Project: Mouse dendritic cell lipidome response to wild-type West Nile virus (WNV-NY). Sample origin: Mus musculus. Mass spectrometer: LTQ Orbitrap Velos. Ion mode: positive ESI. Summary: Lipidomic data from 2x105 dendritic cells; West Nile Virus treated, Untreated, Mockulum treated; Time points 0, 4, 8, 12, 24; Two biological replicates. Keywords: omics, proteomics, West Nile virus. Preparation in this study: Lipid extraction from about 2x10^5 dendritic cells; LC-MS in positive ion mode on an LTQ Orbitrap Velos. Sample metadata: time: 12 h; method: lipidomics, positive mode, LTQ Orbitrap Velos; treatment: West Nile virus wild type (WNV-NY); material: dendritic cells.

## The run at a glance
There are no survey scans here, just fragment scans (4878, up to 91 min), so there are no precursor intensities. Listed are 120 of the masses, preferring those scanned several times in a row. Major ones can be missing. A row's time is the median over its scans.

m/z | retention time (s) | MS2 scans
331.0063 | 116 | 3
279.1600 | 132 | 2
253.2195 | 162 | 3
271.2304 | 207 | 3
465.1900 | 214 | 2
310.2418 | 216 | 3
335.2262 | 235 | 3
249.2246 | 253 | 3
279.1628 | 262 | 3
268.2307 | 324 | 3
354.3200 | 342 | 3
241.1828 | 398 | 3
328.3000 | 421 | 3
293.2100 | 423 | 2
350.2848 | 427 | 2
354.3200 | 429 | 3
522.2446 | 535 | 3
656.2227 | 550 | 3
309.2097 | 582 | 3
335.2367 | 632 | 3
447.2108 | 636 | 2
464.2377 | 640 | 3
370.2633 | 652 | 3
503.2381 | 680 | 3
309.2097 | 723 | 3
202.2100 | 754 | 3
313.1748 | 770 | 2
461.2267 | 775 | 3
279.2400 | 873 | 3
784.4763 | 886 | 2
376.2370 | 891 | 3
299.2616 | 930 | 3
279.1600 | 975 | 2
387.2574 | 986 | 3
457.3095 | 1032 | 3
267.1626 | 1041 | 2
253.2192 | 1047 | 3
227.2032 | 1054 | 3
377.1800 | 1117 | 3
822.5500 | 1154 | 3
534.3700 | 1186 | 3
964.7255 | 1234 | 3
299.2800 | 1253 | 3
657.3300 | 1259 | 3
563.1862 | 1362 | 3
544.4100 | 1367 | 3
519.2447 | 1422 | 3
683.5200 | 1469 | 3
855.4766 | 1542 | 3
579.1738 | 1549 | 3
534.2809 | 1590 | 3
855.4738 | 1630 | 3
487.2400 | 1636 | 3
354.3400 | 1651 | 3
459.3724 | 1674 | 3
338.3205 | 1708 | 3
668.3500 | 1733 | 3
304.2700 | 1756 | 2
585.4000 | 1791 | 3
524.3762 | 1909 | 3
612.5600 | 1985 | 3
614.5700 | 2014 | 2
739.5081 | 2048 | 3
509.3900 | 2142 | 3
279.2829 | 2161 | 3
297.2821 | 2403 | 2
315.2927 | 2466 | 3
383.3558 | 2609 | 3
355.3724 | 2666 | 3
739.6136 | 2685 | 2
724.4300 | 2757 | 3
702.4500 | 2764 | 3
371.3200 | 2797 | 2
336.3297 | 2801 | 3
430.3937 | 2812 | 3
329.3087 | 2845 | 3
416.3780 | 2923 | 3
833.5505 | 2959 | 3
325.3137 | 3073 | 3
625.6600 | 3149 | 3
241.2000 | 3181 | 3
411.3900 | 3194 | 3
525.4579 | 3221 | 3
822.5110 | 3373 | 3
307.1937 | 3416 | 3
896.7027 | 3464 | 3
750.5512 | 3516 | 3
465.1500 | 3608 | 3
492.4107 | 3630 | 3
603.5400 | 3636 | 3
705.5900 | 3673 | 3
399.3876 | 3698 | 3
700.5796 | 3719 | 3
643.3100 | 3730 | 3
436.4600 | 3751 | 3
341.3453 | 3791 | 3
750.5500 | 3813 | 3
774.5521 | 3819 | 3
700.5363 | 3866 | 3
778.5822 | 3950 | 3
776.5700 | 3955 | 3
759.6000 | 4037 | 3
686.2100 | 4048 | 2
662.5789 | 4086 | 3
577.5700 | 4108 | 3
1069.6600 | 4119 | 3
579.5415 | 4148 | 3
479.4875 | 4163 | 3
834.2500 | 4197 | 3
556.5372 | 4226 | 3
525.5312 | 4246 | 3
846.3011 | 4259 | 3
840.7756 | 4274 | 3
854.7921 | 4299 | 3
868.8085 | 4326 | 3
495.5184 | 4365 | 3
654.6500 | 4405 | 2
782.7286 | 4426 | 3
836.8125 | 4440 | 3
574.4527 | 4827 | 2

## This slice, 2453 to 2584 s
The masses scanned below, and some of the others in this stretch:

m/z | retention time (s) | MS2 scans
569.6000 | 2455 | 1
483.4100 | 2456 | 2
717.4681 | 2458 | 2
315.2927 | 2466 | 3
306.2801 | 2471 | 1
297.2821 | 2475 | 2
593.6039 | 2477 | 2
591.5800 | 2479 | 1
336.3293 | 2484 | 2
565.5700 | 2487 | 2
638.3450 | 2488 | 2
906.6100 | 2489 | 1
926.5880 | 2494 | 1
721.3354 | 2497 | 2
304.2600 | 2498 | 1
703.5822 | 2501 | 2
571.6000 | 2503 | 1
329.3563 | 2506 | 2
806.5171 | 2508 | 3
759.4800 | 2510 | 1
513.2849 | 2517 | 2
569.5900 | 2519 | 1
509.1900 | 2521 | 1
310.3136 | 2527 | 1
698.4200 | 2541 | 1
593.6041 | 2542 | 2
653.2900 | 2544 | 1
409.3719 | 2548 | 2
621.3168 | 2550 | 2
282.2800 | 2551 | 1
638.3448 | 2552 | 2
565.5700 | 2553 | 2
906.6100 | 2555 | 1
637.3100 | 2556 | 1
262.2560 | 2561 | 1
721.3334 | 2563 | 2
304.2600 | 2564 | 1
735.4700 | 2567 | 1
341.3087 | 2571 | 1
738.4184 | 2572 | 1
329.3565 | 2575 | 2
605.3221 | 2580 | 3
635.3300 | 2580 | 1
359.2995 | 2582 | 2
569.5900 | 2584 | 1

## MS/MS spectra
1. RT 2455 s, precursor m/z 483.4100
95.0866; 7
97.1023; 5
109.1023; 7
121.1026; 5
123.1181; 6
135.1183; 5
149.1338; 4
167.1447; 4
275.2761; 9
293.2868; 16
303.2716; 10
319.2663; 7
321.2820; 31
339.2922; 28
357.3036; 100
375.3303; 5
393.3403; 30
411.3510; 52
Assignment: Ranked ion formulas (unconfirmed): C30H51N4O+, score 0.24. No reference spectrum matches.

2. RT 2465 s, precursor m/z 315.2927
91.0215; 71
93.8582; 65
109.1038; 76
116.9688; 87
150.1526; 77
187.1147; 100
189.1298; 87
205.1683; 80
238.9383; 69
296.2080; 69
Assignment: Tentative composition C19H39O3+. Another ion of the same compound would help confirm this.

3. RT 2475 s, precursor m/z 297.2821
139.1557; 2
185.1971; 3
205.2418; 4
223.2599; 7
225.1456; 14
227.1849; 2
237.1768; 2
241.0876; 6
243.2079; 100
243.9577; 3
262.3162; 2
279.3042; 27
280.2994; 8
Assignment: Tentative composition C19H37O2+. A better scan would help confirm this. Some main peaks are unassigned, so the spectrum may be mixed.

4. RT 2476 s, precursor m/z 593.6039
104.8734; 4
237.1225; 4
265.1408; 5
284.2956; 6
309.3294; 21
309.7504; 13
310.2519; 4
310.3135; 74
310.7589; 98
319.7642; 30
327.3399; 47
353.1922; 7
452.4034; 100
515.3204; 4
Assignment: Tentative composition C38H77N2O2+. Some main peaks are unassigned, so the spectrum may be mixed.

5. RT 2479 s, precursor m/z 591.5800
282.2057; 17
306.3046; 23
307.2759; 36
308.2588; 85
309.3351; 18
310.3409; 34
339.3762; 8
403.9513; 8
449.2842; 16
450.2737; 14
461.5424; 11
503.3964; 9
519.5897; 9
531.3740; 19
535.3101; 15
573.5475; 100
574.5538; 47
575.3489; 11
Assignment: Ranked ion formulas (unconfirmed): C38H75N2O2+, score 0.56. If right, neutral C38H74N2O2, [M+H]+. Under C38H75N2O2+: fragment formulas: 519.5897 C37H75+, 339.3762 C22H47N2+, 308.2588 C19H34NO2+, 307.2759 C19H35N2O+. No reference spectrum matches.

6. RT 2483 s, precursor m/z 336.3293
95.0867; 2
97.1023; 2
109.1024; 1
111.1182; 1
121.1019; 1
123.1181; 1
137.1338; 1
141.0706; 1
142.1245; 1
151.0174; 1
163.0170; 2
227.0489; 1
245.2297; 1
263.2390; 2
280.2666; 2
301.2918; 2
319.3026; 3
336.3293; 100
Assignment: A weak lead: FA 22:2 amide, C22H41NO, [M+H]+. (p = 0.55).
Peak formulas, by exact mass:
- m/z 95.0867 C7H11+
- m/z 97.1023 C7H13+
- m/z 109.1024 C8H13+
- m/z 111.1182 C8H15+
- m/z 121.1019 C9H13+
- m/z 123.1181 C9H15+
- m/z 137.1338 C10H17+
- m/z 142.1245 C8H16NO+
- m/z 263.2390 C18H31O+ (C4H11N lost)
- m/z 280.2666 C18H34NO+ (C4H8 lost)
- m/z 301.2918 C22H37+ (H2O + NH3 lost)
- m/z 319.3026 C22H39O+ (NH3 lost)
- m/z 336.3293 C22H42NO+ precursor

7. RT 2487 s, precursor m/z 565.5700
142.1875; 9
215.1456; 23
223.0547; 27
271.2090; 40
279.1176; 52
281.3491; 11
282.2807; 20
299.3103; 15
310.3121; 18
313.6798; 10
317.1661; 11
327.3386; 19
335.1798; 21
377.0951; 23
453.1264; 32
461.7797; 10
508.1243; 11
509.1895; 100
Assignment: Tentative composition C36H73N2O2+.

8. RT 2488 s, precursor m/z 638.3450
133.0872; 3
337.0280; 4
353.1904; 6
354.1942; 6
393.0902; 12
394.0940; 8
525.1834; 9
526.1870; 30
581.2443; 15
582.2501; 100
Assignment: Tentative composition C33H54NO7P2+. Another ion of the same compound would help confirm this. Some main peaks are unassigned, so the spectrum may be mixed.

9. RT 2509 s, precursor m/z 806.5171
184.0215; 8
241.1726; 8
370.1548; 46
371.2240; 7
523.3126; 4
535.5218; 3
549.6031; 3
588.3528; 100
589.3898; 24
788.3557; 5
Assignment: Ion C48H69N3NaO6+, likely [M+Na]+ of C48H69N3O6; structure open. A better scan would help confirm this. (p = 0.75).
Peak formulas, by exact mass:
- m/z 184.0215 C5H7NNaO5+

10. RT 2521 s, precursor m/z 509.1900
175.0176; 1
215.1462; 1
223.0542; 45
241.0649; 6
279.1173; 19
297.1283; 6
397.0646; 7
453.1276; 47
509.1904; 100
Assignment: Likely metal adduct ion. (p = 0.66)

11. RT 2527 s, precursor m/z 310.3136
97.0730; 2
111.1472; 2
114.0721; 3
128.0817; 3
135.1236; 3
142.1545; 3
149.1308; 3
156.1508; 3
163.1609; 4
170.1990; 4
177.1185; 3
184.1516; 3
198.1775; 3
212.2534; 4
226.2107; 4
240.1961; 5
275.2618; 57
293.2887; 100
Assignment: Tentative composition C20H40NO+. (p = 0.59).
Peak formulas, by exact mass:
- m/z 293.2887 C20H37O+ (NH3 lost)

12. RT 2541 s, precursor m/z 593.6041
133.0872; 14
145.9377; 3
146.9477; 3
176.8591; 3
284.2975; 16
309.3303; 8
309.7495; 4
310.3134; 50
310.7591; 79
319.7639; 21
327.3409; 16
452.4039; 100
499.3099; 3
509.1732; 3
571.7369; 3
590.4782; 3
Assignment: Tentative composition C38H77N2O2+. Some main peaks are unassigned, so the spectrum may be mixed.

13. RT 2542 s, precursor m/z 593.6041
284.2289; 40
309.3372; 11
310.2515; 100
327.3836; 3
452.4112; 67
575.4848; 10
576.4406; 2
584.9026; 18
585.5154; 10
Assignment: Tentative composition C38H77N2O2+. A better scan would help confirm this. Some main peaks are unassigned, so the spectrum may be mixed.

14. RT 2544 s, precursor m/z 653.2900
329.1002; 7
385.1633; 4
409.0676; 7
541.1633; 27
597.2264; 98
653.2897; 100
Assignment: Mass differences fit C4H8 to 597.2264. Ranked ion formulas (unconfirmed): C36H40F3N2O6+, score 0.30. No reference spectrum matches.

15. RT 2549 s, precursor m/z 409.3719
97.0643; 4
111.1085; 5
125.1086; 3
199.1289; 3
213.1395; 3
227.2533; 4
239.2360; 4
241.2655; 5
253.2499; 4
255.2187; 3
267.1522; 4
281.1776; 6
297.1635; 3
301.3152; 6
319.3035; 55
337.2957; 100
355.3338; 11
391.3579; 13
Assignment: Composition C26H49O3+; not identified further. A better scan would help confirm this. Some main peaks are unassigned, so the spectrum may be mixed.

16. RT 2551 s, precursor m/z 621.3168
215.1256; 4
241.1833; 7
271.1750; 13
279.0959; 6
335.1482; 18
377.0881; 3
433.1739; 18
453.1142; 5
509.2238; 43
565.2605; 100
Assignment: Ion C33H51O7P2+, likely [M+H]+ of C33H50O7P2; structure open. A better scan would help confirm this. (p = 0.89).
Chance of each structure for C33H50O7P2 [M+H]+:
- CC(C)(C)c1ccc(OP2OCC3(CO2)COP(=O)(Oc2ccc(C(C)(C)C)cc2C(C)(C)C)OC3)c(C(C)(C)C)c1 29%
- CC(C)(C)c1ccc(OP2(=O)OCC3(CO2)COP(=O)(c2ccc(C(C)(C)C)cc2C(C)(C)C)OC3)c(C(C)(C)C)c1 (in silico) 3%
- something else 68%
Peak formulas, by exact mass:
- m/z 241.1833 C14H25O3+
- m/z 433.1739 C23H31O4P2+
- m/z 509.2238 C26H39O6P2+
- m/z 565.2605 C29H43O7P2+ (C4H8 lost)

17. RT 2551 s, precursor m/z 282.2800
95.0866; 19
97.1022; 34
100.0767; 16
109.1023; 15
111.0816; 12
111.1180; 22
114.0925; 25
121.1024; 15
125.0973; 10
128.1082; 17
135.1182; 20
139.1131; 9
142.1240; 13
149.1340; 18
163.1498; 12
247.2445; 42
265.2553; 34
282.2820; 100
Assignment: A weak lead: FA 18:1 amide, C18H35NO, [M+H]+. (p = 0.53).
Peak formulas, by exact mass:
- m/z 95.0866 C7H11+
- m/z 97.1022 C7H13+
- m/z 100.0767 C5H10NO+
- m/z 109.1023 C8H13+
- m/z 111.0816 C7H11O+
- m/z 111.1180 C8H15+
- m/z 114.0925 C6H12NO+
- m/z 121.1024 C9H13+
- m/z 125.0973 C8H13O+
- m/z 128.1082 C7H14NO+
- m/z 135.1182 C10H15+
- m/z 139.1131 C9H15O+
- m/z 142.1240 C8H16NO+
- m/z 149.1340 C11H17+
- m/z 247.2445 C18H31+ (H2O + NH3 lost)
- m/z 265.2553 C18H33O+ (NH3 lost)
- m/z 282.2820 C18H36NO+ precursor

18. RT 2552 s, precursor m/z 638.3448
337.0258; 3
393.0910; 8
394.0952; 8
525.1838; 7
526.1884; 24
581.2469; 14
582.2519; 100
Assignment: Tentative composition C33H54NO7P2+. Another ion of the same compound would help confirm this. Some main peaks are unassigned, so the spectrum may be mixed.

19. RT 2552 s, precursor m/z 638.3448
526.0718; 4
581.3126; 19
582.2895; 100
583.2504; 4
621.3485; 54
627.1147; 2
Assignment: Tentative composition C33H54NO7P2+. Another ion of the same compound would help confirm this.

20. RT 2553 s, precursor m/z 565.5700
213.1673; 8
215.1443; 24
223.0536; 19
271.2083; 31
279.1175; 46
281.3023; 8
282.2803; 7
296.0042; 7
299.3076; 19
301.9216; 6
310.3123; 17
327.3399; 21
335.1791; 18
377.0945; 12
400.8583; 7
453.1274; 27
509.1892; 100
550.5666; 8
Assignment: Tentative composition C36H73N2O2+.

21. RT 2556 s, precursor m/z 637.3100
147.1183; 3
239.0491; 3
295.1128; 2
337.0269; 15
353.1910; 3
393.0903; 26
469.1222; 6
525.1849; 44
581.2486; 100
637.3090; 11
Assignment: Tentative composition C33H51O8P2+. (p = 0.63).
Chance of each structure for C33H50O8P2 [M+H]+:
- CC(C)(C)c1ccc(OP2(=O)OCC3(CO2)COP(=O)(Oc2ccc(C(C)(C)C)cc2C(C)(C)C)OC3)c(C(C)(C)C)c1 17%
- something else 83%
Peak formulas, by exact mass:
- m/z 393.0903 C15H23O8P2+
- m/z 469.1222 C21H27O8P2+
- m/z 525.1849 C25H35O8P2+
- m/z 581.2486 C29H43O8P2+ (C4H8 lost)
- m/z 637.3090 C33H51O8P2+ precursor

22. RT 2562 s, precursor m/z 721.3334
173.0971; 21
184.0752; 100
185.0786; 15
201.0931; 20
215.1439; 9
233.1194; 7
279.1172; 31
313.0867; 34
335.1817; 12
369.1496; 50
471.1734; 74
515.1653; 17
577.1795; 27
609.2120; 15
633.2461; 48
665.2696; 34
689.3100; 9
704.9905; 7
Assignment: Mass differences fit C4H8 to 665.2696. Ranked ion formulas (unconfirmed): C33H53O17+, score 0.40. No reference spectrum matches.

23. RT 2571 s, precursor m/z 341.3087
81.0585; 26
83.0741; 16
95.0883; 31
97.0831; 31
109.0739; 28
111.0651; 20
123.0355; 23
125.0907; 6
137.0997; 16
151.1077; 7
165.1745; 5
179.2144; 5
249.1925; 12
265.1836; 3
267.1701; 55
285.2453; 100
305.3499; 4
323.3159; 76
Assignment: Composition C21H41O3+; not identified further. A better scan would help confirm this. Some main peaks are unassigned, so the spectrum may be mixed.

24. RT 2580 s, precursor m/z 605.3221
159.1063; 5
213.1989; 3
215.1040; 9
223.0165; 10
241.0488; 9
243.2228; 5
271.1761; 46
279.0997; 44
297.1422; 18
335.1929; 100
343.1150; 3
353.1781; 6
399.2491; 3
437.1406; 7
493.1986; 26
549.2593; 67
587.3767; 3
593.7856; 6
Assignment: Likely Bis (2,4-di-tert-butylphenyl) pentaerythritol diphosphite, CC(C)(C)c1ccc(OP2OCC3(CO2)COP(Oc2ccc(C(C)(C)C)cc2C(C)(C)C)OC3)c(C(C)(C)C)c1 (C33H50O6P2, [M+H]+). A better scan would help confirm this. (p = 0.73).
Chance of each structure for C33H50O6P2 [M+H]+:
- Bis (2,4-di-tert-butylphenyl) pentaerythritol diphosphite, CC(C)(C)c1ccc(OP2OCC3(CO2)COP(Oc2ccc(C(C)(C)C)cc2C(C)(C)C)OC3)c(C(C)(C)C)c1 73%
- something else 27%
Peak formulas, by exact mass:
- m/z 493.1986 C25H35O6P2+
- m/z 549.2593 C29H43O6P2+ (C4H8 lost)

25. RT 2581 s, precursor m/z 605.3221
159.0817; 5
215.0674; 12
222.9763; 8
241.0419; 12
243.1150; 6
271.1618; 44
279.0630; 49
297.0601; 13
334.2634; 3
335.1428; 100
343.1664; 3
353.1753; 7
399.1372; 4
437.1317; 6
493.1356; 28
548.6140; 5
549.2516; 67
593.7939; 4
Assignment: Composition C33H51O6P2+; not identified further. A better scan would help confirm this.

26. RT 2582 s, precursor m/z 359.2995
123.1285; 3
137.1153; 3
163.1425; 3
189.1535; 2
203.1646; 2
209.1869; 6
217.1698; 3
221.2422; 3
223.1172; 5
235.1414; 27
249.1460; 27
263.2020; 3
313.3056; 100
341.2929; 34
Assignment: Composition C24H39O2+; not identified further. A better scan would help confirm this. Some main peaks are unassigned, so the spectrum may be mixed.

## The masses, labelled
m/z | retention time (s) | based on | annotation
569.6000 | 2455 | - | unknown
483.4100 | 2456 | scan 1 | unknown
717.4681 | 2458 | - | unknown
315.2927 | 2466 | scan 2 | tentatively C19H39O3+
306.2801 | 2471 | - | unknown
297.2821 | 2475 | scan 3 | tentatively C19H37O2+ (the spectrum may be mixed)
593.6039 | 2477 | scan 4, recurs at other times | tentatively C38H77N2O2+ (the spectrum may be mixed) (perhaps background, or a peak's tail)
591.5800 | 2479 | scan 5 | unknown
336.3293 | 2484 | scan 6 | tentatively FA 22:2 amide, C22H41NO [M+H]+, usually a lab contaminant
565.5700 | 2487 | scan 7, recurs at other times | tentatively C36H73N2O2+ (perhaps background, or a peak's tail)
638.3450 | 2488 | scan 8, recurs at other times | tentatively C33H54NO7P2+ (the spectrum may be mixed) (perhaps background, or a peak's tail)
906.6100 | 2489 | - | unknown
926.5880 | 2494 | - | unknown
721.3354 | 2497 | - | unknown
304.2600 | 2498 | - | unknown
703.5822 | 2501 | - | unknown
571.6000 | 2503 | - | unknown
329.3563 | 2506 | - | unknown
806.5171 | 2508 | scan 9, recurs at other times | probably C48H69N3O6 [M+Na]+ (perhaps background, or a peak's tail)
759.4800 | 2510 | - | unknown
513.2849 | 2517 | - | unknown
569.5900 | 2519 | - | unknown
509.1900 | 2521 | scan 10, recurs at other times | probably a metal adduct ion (perhaps background, or a peak's tail)
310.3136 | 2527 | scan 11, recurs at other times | tentatively C20H40NO+ (perhaps background, or a peak's tail)
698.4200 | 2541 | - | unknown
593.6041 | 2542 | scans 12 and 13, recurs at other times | tentatively C38H77N2O2+ (the spectrum may be mixed) (perhaps background, or a peak's tail)
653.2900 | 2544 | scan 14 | unknown
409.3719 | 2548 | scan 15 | probably C26H49O3+ (the spectrum may be mixed)
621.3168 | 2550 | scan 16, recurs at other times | probably C33H50O7P2 [M+H]+ (perhaps background, or a peak's tail)
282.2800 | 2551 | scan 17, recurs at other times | tentatively FA 18:1 amide, C18H35NO [M+H]+, usually a lab contaminant (perhaps background, or a peak's tail)
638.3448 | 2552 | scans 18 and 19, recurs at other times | tentatively C33H54NO7P2+ (the spectrum may be mixed) (perhaps background, or a peak's tail)
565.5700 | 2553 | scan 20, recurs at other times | tentatively C36H73N2O2+ (perhaps background, or a peak's tail)
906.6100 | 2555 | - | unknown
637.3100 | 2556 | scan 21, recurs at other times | tentatively C33H51O8P2+ (perhaps background, or a peak's tail)
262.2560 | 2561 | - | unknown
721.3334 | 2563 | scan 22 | unknown
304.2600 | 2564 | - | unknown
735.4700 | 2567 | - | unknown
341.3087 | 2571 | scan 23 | probably C21H41O3+ (the spectrum may be mixed)
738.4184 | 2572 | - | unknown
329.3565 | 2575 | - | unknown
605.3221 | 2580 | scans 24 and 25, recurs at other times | likely Bis (2,4-di-tert-butylphenyl) pentaerythritol diphosphite, C33H50O6P2 [M+H]+, usually a lab contaminant (perhaps background, or a peak's tail)
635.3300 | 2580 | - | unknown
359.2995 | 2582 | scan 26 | probably C24H39O2+ (the spectrum may be mixed)
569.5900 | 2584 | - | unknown